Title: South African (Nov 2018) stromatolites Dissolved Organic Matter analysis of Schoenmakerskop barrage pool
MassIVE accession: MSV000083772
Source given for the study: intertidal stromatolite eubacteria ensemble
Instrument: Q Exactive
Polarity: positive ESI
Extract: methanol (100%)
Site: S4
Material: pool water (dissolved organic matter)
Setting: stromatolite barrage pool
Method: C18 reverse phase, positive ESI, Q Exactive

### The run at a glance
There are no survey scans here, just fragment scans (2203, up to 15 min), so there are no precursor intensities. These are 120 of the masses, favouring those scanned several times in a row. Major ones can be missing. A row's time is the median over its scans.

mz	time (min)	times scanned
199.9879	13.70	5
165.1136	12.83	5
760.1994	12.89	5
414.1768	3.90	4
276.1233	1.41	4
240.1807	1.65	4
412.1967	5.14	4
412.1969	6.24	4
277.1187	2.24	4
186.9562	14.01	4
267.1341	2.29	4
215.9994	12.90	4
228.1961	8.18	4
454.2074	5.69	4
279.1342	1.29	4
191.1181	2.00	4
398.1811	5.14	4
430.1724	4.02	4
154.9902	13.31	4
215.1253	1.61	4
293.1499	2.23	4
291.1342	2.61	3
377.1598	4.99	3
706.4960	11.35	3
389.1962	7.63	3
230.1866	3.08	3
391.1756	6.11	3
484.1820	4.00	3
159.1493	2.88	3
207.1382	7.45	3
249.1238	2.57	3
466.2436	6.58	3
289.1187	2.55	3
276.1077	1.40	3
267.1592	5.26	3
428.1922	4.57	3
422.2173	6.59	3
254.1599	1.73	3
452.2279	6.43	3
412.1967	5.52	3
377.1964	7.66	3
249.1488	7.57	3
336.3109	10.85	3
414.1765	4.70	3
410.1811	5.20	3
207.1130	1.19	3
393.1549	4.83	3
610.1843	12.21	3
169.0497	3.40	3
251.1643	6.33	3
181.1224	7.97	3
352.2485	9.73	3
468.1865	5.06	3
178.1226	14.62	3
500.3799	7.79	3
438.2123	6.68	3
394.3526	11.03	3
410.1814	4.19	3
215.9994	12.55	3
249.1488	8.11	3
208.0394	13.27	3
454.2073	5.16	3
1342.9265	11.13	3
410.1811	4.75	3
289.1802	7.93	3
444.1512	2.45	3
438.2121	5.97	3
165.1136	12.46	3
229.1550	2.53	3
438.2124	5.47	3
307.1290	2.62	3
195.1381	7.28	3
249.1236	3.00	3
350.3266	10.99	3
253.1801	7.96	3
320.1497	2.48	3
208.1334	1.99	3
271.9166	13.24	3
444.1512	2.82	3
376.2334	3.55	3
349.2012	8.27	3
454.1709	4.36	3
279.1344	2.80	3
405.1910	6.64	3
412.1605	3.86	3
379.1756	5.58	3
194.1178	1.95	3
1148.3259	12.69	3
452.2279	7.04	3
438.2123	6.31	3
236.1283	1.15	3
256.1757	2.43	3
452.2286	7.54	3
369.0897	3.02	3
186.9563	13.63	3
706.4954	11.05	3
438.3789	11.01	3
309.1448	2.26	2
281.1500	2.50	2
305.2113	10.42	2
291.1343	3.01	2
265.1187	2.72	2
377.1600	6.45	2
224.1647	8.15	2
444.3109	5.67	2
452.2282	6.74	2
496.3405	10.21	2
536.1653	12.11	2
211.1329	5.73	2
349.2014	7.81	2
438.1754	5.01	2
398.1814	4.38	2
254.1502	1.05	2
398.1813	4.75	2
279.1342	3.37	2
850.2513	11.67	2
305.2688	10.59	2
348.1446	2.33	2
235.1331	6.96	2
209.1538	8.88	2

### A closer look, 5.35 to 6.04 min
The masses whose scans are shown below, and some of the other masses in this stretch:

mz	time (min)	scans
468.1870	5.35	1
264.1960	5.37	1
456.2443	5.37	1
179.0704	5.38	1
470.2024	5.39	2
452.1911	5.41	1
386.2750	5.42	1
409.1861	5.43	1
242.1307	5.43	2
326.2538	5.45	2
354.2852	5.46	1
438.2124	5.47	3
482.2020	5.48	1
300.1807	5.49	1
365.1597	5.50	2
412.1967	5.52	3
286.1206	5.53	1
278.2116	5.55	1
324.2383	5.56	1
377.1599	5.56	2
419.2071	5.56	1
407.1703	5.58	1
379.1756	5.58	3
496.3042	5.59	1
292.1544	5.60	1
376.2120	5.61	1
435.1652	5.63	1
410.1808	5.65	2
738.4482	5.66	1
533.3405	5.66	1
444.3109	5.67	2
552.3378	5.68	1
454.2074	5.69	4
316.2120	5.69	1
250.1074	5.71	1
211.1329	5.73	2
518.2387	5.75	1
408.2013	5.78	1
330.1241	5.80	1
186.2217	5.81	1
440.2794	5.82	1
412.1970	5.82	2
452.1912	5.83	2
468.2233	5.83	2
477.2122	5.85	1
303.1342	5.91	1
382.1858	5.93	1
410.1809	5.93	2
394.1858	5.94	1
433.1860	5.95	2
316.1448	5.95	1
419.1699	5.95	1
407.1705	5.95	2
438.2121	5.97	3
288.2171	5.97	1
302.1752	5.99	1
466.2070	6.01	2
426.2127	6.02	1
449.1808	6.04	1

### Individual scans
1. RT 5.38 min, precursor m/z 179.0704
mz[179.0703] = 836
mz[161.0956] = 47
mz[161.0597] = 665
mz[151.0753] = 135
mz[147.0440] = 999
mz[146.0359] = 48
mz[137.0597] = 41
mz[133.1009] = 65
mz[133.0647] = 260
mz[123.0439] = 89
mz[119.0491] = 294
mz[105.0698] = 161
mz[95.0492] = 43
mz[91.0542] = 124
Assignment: C10H10O3, seen as [M+H]+. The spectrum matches Coniferyl aldehyde, COc1cc(C=CC=O)ccc1O (MSI level 2). Belongs to Benzenoids > Phenols.
Peak assignments:
- 91.0542 C7H7+ benzyl/tropylium
- 95.0492 C6H7O+
- 105.0698 C8H9+
- 119.0491 C8H7O+
- 123.0439 C7H7O2+
- 133.0647 C9H9O+
- 137.0597 C8H9O2+
- 147.0440 C9H7O2+ coumaroyl acylium
- 161.0597 C10H9O2+
- 179.0703 C10H11O3+ (precursor)

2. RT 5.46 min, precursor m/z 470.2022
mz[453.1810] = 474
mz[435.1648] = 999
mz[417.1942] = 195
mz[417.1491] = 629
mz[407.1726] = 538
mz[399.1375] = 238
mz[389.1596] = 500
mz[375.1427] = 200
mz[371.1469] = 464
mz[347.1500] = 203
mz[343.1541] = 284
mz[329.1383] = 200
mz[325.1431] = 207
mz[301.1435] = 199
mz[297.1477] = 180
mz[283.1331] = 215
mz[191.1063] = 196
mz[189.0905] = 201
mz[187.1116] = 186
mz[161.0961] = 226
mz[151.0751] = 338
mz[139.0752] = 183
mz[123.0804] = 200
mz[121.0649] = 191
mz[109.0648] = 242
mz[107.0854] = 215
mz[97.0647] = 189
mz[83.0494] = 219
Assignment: C22H32NO10+; most likely C22H28O10 as [M+NH4]+. No structure assigned. (p = 0.91).
Peak assignments:
- 83.0494 C5H7O+
- 97.0647 C6H9O+
- 107.0854 C8H11+
- 109.0648 C7H9O+
- 121.0649 C8H9O+
- 123.0804 C8H11O+
- 139.0752 C8H11O2+
- 151.0751 C9H11O2+
- 161.0961 C11H13O+
- 187.1116 C13H15O+
- 189.0905 C12H13O2+
- 191.1063 C12H15O2+
- 297.1477 C19H21O3+
- 301.1435 C18H21O4+
- 325.1431 C20H21O4+
- 329.1383 C19H21O5+
- 343.1541 C20H23O5+
- 347.1500 C19H23O6+
- 375.1427 C20H23O7+
- 389.1596 C21H25O7+
- 435.1648 C22H27O9+

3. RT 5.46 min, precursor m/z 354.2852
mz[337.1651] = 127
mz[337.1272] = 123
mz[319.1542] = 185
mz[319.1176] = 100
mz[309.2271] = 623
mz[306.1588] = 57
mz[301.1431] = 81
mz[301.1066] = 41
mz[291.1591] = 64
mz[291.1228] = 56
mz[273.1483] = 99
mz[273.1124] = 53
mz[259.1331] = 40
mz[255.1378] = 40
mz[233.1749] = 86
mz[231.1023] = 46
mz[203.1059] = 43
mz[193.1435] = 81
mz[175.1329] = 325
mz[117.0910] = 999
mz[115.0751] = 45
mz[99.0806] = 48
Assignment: C17H40NO6+; most likely C17H36O6 as [M+NH4]+. No structure assigned. (p = 0.91).
Peak assignments:
- 99.0806 C6H11O+
- 115.0751 C6H11O2+
- 117.0910 C6H13O2+
- 175.1329 C9H19O3+
- 193.1435 C9H21O4+
- 309.2271 C15H33O6+
Ranked candidates for C17H36O6 [M+NH4]+:
- CCOCC(C)OCC(C)OCC(C)OCC(C)OCC(C)O: 0.10
- CCOC(C)COC(C)COC(C)COC(C)COC(C)CO: 0.06
- none of these: 0.84

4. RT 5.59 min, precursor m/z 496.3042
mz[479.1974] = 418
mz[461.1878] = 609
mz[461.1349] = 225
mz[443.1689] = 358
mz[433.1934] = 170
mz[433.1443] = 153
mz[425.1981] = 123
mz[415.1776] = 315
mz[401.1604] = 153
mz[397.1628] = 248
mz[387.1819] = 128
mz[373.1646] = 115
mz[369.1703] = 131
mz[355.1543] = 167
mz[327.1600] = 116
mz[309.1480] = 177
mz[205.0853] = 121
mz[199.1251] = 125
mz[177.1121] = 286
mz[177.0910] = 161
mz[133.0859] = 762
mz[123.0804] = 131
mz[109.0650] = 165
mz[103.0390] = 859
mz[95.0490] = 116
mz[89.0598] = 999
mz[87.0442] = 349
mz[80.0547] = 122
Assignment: By mass alone: 133.0859 C6H13O3+, 123.0804 C8H11O+, 109.0650 C7H9O+, 103.0390 C4H7O3+, 95.0490 C6H7O+, 89.0598 C4H9O2+, 87.0442 C4H7O2+. Often a marker: 133.0859 (polyethylene glycol unit), 89.0598 (polyethylene glycol unit); isomers are possible. Formula candidates: C23H47NO8P+ 0.16.

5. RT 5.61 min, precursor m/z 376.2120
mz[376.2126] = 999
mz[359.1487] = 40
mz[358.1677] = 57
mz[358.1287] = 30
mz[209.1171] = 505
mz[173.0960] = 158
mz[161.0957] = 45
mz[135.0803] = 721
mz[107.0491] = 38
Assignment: Ion formula C21H30NO5+; adduct and structure open. (p = 1.00). Class: Benzene and substituted derivatives.
Peak assignments:
- 107.0491 C7H7O+
- 135.0803 C9H11O+
- 161.0957 C11H13O+
- 173.0960 C12H13O+
- 209.1171 C12H17O3+
- 376.2126 C21H30NO5+ (precursor)

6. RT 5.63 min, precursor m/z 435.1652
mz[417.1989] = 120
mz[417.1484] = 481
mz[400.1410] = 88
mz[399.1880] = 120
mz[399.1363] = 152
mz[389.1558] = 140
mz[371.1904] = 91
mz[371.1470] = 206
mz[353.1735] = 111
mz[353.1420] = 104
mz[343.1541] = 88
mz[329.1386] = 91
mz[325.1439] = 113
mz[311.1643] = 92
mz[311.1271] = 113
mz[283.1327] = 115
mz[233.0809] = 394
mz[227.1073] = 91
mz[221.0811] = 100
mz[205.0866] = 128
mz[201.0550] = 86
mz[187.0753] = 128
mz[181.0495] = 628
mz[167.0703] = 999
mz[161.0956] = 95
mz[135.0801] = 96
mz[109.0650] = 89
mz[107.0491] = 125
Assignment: C22H27O9+; most likely C22H26O9 as [M+H]+. No structure assigned. (p = 0.96).
Peak assignments:
- 107.0491 C7H7O+
- 109.0650 C7H9O+
- 135.0801 C9H11O+
- 161.0956 C11H13O+
- 167.0703 C9H11O3+
- 181.0495 C9H9O4+
- 187.0753 C12H11O2+
- 201.0550 C12H9O3+
- 205.0866 C12H13O3+
- 221.0811 C12H13O4+
- 227.1073 C15H15O2+
- 233.0809 C13H13O4+
- 283.1327 C18H19O3+
- 311.1271 C19H19O4+
- 311.1643 C20H23O3+
- 325.1439 C20H21O4+
- 329.1386 C19H21O5+
- 343.1541 C20H23O5+
Ranked candidates for C22H26O9 [M+H]+:
- Ciwujiatone, COc1cc(C(=O)C2COC(c3cc(OC)c(O)c(OC)c3)C2CO)cc(OC)c1O: 0.26
- COc1cc(C(c2cc(OC)c(O)c(OC)c2)C2CC(C(=O)O)CO2)cc(OC)c1O: 0.03
- none of these: 0.71

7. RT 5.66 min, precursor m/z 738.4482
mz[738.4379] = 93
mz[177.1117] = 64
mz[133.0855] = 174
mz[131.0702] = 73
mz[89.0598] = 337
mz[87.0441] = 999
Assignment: C32H68NO17+; most likely C32H64O17 as [M+NH4]+. No structure assigned. (p = 0.95). Class: Organooxygen compounds.
Peak assignments:
- 87.0441 C4H7O2+
- 89.0598 C4H9O2+
- 131.0702 C6H11O3+
- 133.0855 C6H13O3+
- 177.1117 C8H17O4+
Ranked candidates for C32H64O17 [M+NH4]+:
- CC(=O)OCCOCCOCCOCCOCCOCCOCCOCCOCCOCCOCCOCCOCCOCCOCCO: 0.44
- none of these: 0.56

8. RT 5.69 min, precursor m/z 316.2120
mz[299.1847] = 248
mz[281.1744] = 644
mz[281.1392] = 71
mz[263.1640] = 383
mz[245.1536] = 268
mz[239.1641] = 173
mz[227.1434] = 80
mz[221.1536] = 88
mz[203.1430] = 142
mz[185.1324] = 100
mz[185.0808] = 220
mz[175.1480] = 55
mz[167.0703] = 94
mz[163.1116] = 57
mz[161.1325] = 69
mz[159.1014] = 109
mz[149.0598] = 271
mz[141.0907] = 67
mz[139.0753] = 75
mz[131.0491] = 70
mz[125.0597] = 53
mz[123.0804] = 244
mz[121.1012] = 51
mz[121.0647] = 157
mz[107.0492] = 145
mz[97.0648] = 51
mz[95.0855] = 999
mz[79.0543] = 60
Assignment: C16H30NO5+; most likely C16H26O5 as [M+NH4]+. No structure assigned. (p = 0.98).
Peak assignments:
- 79.0543 C6H7+
- 95.0855 C7H11+
- 97.0648 C6H9O+
- 107.0492 C7H7O+
- 121.0647 C8H9O+
- 123.0804 C8H11O+
- 125.0597 C7H9O2+
- 131.0491 C9H7O+
- 139.0753 C8H11O2+
- 141.0907 C8H13O2+
- 149.0598 C9H9O2+
- 159.1014 C8H15O3+
- 161.1325 C12H17+
- 163.1116 C11H15O+
- 167.0703 C9H11O3+
- 175.1480 C13H19+
- 185.0808 C9H13O4+
- 185.1324 C14H17+
- 203.1430 C14H19O+
- 221.1536 C14H21O2+
- 227.1434 C16H19O+
- 239.1641 C14H23O3+
- 245.1536 C16H21O2+
- 263.1640 C16H23O3+
- 281.1744 C16H25O4+
- 299.1847 C16H27O5+

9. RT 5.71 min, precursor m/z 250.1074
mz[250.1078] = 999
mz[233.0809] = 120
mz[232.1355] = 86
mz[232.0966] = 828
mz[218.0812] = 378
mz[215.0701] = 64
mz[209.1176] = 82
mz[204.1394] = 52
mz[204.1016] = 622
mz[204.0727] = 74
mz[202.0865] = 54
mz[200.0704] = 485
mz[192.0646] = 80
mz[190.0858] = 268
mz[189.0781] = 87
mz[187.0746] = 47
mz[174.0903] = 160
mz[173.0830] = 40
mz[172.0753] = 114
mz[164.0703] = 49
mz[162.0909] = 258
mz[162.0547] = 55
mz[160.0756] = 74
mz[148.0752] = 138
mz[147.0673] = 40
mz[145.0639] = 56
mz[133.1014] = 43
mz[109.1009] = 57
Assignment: Ion formula C13H16NO4+; adduct and structure open. (p = 1.00).
Peak assignments:
- 109.1009 C8H13+
- 133.1014 C10H13+
- 145.0639 C10H9O+
- 148.0752 C9H10NO+
- 160.0756 C10H10NO+
- 162.0547 C9H8NO2+
- 162.0909 C10H12NO+
- 164.0703 C9H10NO2+
- 172.0753 C11H10NO+
- 187.0746 C12H11O2+
- 189.0781 C11H11NO2+•
- 190.0858 C11H12NO2+
- 192.0646 C10H10NO3+
- 200.0704 C12H10NO2+
- 202.0865 C12H12NO2+
- 204.1016 C12H14NO2+
- 215.0701 C13H11O3+
- 218.0812 C12H12NO3+
- 232.0966 C13H14NO3+
- 233.0809 C13H13O4+
- 250.1078 C13H16NO4+ (precursor)

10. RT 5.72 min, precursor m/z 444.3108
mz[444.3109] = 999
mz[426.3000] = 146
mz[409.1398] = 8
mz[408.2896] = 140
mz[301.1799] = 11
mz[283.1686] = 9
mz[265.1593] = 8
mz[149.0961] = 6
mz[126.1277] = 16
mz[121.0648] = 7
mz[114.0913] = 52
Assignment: Ion formula C27H42NO4+; adduct and structure open. (p = 1.00).
Peak assignments:
- 114.0913 C6H12NO+
- 121.0648 C8H9O+
- 126.1277 C8H16N+
- 149.0961 C10H13O+
- 283.1686 C19H23O2+
- 301.1799 C19H25O3+
- 408.2896 C27H38NO2+
- 426.3000 C27H40NO3+
- 444.3109 C27H42NO4+ (precursor)

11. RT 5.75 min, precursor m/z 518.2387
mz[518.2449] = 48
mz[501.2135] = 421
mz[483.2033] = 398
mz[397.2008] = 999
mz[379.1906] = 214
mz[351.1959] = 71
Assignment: C27H36NO9+; most likely C27H32O9 as [M+NH4]+. No structure assigned. (p = 0.97).
Peak assignments:
- 351.1959 C23H27O3+
- 379.1906 C24H27O4+
- 397.2008 C24H29O5+
- 501.2135 C27H33O9+

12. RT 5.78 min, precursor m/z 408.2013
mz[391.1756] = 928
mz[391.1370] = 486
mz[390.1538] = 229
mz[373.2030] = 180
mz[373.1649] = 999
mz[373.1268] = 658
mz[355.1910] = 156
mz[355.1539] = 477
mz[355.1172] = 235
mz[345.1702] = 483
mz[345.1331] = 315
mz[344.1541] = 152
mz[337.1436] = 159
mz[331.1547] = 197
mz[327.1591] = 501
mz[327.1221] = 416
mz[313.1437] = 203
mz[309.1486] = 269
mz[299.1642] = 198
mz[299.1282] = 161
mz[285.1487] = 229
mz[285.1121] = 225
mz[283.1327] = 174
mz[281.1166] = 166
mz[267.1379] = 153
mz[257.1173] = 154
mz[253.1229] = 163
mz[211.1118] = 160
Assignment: Losses from the precursor: NH3 to 391.1756, H2O + NH3 to 373.1649.

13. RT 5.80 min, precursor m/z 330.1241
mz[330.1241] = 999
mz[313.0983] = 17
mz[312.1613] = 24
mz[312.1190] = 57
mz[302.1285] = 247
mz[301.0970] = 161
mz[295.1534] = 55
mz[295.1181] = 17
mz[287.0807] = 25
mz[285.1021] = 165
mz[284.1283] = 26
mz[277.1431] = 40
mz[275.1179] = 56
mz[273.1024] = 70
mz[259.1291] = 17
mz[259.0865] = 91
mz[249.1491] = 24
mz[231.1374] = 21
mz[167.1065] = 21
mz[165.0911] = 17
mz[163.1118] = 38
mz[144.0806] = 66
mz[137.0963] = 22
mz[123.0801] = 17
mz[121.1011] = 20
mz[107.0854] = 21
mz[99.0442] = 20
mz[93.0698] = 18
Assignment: C20H16N3O2+; most likely C20H15N3O2 as [M+H]+. No structure assigned. (p = 0.79).
Peak assignments:
- 93.0698 C7H9+
- 99.0442 C5H7O2+
- 144.0806 C10H10N+
- 259.0865 C17H11N2O+
- 273.1024 C18H13N2O+
- 275.1179 C18H15N2O+
- 285.1021 C19H13N2O+
- 287.0807 C18H11N2O2+
- 301.0970 C19H13N2O2+
- 302.1285 C19H16N3O+
- 330.1241 C20H16N3O2+ (precursor)

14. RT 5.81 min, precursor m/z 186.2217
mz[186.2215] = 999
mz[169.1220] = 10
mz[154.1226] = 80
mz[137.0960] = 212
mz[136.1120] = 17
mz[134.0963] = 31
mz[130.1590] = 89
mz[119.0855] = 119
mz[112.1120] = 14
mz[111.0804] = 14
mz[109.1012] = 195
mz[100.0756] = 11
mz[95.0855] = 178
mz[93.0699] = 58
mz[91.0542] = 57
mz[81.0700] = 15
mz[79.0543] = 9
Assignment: Ion formula probably C12H28N+.

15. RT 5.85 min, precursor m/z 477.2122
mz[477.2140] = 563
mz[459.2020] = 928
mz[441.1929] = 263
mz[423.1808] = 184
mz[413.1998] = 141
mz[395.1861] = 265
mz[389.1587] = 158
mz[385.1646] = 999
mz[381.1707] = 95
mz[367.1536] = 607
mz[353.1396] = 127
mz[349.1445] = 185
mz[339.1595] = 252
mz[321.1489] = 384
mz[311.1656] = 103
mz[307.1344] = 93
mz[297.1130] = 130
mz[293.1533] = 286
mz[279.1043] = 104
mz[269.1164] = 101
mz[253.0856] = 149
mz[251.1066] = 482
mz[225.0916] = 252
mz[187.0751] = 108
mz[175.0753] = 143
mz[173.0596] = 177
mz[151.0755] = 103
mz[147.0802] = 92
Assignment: C25H33O9+; most likely C25H32O9 as [M+H]+. No structure assigned. (p = 0.89).
Peak assignments:
- 147.0802 C10H11O+
- 151.0755 C9H11O2+
- 173.0596 C11H9O2+
- 175.0753 C11H11O2+
- 187.0751 C12H11O2+
- 225.0916 C15H13O2+
- 251.1066 C17H15O2+
- 253.0856 C16H13O3+
- 269.1164 C17H17O3+
- 293.1533 C20H21O2+
- 297.1130 C18H17O4+
- 339.1595 C21H23O4+
- 349.1445 C22H21O4+
- 367.1536 C22H23O5+
- 381.1707 C23H25O5+
- 385.1646 C22H25O6+
- 389.1587 C21H25O7+
- 395.1861 C24H27O5+
- 423.1808 C25H27O6+
- 459.2020 C25H31O8+
- 477.2140 C25H33O9+ (precursor)

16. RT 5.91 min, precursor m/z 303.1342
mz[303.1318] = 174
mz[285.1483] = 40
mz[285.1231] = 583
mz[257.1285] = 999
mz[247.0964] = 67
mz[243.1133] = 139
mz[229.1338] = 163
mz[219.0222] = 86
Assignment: Ion formula C16H19N2O4+; adduct and structure open. (p = 1.00).
Peak assignments:
- 229.1338 C14H17N2O+
- 243.1133 C14H15N2O2+
- 247.0964 C14H15O4+
- 257.1285 C15H17N2O2+
- 285.1231 C16H17N2O3+
- 303.1318 C16H19N2O4+ (precursor)

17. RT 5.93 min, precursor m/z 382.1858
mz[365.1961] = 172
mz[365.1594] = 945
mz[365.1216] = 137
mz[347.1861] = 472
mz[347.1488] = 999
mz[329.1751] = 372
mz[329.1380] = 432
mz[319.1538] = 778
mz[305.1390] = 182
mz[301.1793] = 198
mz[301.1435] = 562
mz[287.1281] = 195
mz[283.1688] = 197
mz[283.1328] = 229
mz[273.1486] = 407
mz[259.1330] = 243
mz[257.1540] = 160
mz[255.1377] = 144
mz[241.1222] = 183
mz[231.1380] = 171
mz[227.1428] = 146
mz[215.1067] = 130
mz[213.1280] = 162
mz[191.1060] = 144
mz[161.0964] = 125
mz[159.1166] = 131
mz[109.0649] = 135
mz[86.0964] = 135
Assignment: C19H28NO7+; most likely C19H24O7 as [M+NH4]+. No structure assigned. (p = 0.94).
Peak assignments:
- 109.0649 C7H9O+
- 159.1166 C12H15+
- 161.0964 C11H13O+
- 191.1060 C12H15O2+
- 213.1280 C15H17O+
- 215.1067 C14H15O2+
- 227.1428 C16H19O+
- 231.1380 C15H19O2+
- 241.1222 C16H17O2+
- 255.1377 C17H19O2+
- 257.1540 C17H21O2+
- 259.1330 C16H19O3+
- 273.1486 C17H21O3+
- 283.1328 C18H19O3+
- 287.1281 C17H19O4+
- 301.1435 C18H21O4+
- 305.1390 C17H21O5+
- 319.1538 C18H23O5+
- 329.1380 C19H21O5+
- 347.1488 C19H23O6+
- 365.1594 C19H25O7+

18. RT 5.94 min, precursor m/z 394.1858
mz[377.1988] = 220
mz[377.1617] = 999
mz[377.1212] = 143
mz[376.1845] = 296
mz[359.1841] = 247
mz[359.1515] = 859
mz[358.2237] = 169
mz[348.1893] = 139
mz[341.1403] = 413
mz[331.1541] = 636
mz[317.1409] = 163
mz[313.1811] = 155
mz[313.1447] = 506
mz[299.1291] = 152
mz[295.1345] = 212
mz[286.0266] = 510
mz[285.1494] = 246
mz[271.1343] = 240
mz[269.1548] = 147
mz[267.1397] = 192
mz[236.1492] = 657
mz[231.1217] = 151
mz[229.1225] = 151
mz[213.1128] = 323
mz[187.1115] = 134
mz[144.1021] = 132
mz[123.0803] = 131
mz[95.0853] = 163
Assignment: Ion formula probably C20H28NO7+. This ion alone may not settle the call.

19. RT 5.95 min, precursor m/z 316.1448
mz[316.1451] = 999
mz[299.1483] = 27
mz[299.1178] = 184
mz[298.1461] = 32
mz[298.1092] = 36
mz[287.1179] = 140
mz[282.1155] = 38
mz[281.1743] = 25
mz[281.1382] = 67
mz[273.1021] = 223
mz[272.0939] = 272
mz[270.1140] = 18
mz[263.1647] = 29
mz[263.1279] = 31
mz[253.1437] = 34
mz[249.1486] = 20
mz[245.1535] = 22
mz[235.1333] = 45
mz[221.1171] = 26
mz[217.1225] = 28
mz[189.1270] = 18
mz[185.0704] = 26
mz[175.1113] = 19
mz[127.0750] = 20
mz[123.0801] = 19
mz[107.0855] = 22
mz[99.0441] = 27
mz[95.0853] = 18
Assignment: C20H18N3O+; most likely C20H17N3O as [M+H]+. No structure assigned. (p = 0.82).
Peak assignments:
- 95.0853 C7H11+
- 107.0855 C8H11+
- 123.0801 C8H11O+
- 185.0704 C11H9N2O+
- 272.0939 C18H12N2O+•
- 273.1021 C18H13N2O+
- 282.1155 C20H14N2+•
- 287.1179 C19H15N2O+
- 298.1092 C20H14N2O+•
- 299.1178 C20H15N2O+
- 316.1451 C20H18N3O+ (precursor)

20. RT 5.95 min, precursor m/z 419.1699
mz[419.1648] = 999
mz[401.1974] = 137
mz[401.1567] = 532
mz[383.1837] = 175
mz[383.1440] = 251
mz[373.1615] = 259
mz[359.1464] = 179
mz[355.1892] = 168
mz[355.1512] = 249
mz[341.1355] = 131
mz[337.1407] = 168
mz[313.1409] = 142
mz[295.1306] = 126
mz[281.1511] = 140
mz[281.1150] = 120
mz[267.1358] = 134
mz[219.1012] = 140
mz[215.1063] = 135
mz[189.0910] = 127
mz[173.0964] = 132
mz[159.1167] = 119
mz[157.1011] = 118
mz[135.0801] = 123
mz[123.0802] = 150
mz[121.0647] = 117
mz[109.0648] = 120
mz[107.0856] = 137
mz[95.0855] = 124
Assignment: By mass alone: 159.1167 C12H15+, 157.1011 C12H13+, 135.0801 C9H11O+, 123.0802 C8H11O+, 121.0647 C8H9O+, 109.0648 C7H9O+, 107.0856 C8H11+, 95.0855 C7H11+.

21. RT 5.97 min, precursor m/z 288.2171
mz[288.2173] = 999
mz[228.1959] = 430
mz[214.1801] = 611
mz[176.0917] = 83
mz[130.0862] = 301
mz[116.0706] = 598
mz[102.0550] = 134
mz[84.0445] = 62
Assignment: Ion formula C15H30NO4+; adduct and structure open. (p = 1.00).
Peak assignments:
- 84.0445 C4H6NO+
- 102.0550 C4H8NO2+
- 116.0706 C5H10NO2+
- 130.0862 C6H12NO2+
- 176.0917 C7H14NO4+
- 214.1801 C12H24NO2+
- 228.1959 C13H26NO2+
- 288.2173 C15H30NO4+ (precursor)

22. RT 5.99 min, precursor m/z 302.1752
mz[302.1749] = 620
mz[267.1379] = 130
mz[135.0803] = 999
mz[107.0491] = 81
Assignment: Ion formula C18H24NO3+; adduct and structure open. (p = 1.00). Class: Benzene and substituted derivatives.
Peak assignments:
- 107.0491 C7H7O+
- 135.0803 C9H11O+
- 267.1379 C18H19O2+
- 302.1749 C18H24NO3+ (precursor)

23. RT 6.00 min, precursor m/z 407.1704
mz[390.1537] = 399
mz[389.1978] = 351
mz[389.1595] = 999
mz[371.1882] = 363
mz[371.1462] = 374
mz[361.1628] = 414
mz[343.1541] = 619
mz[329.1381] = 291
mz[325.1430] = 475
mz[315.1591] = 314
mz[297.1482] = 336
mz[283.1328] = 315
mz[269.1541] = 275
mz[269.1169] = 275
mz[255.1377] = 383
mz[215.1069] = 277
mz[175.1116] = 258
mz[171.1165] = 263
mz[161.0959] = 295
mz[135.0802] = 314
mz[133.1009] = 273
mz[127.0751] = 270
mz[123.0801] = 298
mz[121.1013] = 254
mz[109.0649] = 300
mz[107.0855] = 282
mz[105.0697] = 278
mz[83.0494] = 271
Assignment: Ion formula C21H27O8+; adduct and structure open. (p = 1.00). Class: Prenol lipids.
Peak assignments:
- 83.0494 C5H7O+
- 105.0697 C8H9+
- 107.0855 C8H11+
- 109.0649 C7H9O+
- 123.0801 C8H11O+
- 127.0751 C7H11O2+
- 133.1009 C10H13+
- 135.0802 C9H11O+
- 161.0959 C11H13O+
- 171.1165 C13H15+
- 175.1116 C12H15O+
- 215.1069 C14H15O2+
- 255.1377 C17H19O2+
- 269.1169 C17H17O3+
- 269.1541 C18H21O2+
- 283.1328 C18H19O3+
- 297.1482 C19H21O3+
- 315.1591 C19H23O4+
- 325.1430 C20H21O4+
- 329.1381 C19H21O5+
- 343.1541 C20H23O5+
- 389.1595 C21H25O7+

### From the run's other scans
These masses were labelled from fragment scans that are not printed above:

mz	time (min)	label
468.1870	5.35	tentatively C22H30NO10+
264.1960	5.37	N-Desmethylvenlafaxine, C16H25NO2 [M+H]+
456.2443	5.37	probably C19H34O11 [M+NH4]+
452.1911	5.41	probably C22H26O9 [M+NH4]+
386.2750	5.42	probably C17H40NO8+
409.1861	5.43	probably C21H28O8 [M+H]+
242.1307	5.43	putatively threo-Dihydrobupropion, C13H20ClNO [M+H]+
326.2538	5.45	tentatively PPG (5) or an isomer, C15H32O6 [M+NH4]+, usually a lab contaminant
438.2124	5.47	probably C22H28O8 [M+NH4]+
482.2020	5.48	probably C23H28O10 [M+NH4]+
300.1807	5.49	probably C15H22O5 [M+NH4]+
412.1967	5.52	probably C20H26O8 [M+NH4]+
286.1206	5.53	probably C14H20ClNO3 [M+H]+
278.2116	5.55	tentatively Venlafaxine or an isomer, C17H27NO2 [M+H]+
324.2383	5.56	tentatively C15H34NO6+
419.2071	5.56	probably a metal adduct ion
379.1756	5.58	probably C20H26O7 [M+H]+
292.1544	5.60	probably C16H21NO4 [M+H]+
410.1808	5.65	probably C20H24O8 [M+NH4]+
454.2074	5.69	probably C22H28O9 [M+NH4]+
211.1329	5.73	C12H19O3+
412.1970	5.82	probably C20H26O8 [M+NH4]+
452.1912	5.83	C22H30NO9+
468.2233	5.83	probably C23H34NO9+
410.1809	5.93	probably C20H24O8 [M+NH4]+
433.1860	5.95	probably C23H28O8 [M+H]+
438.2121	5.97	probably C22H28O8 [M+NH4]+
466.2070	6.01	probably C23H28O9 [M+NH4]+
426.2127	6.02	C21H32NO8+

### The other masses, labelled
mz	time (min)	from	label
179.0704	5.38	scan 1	putatively Coniferyl aldehyde, C10H10O3 [M+H]+
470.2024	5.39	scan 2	probably C22H28O10 [M+NH4]+
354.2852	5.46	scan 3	probably C17H36O6 [M+NH4]+
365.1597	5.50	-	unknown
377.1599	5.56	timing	probably [M+H-H2O]+ of the molecule that gives 412.1967 (C20H26O8)
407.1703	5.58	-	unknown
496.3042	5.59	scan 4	unknown
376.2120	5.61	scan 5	C21H30NO5+
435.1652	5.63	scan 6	probably C22H26O9 [M+H]+
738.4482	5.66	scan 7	probably C32H64O17 [M+NH4]+
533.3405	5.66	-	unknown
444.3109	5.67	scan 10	C27H42NO4+
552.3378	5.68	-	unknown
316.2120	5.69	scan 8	probably C16H26O5 [M+NH4]+
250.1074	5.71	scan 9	C13H16NO4+
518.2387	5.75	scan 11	probably C27H32O9 [M+NH4]+
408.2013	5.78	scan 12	unknown
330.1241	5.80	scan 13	probably C20H15N3O2 [M+H]+
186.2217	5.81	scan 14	tentatively C12H28N+
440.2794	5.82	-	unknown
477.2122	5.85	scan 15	probably C25H32O9 [M+H]+
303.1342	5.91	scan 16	C16H19N2O4+
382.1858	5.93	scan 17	probably C19H24O7 [M+NH4]+
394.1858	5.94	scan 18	tentatively C20H28NO7+
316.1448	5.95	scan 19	probably C20H17N3O [M+H]+
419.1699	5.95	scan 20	unknown
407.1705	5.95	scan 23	C21H27O8+
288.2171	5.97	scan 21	C15H30NO4+
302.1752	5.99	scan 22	C18H24NO3+
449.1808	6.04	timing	probably [M+H]+ of the molecule that gives 466.2070 (C23H28O9)

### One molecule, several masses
- At 5.52 min, 2 masses probably come from one molecule, C20H26O8: 412.1967 [M+NH4]+ and 377.1599 [M+H-H2O]+.
- At 6.01 min, 2 masses probably come from one molecule, C23H28O9: 466.2070 [M+NH4]+ and 449.1808 [M+H]+.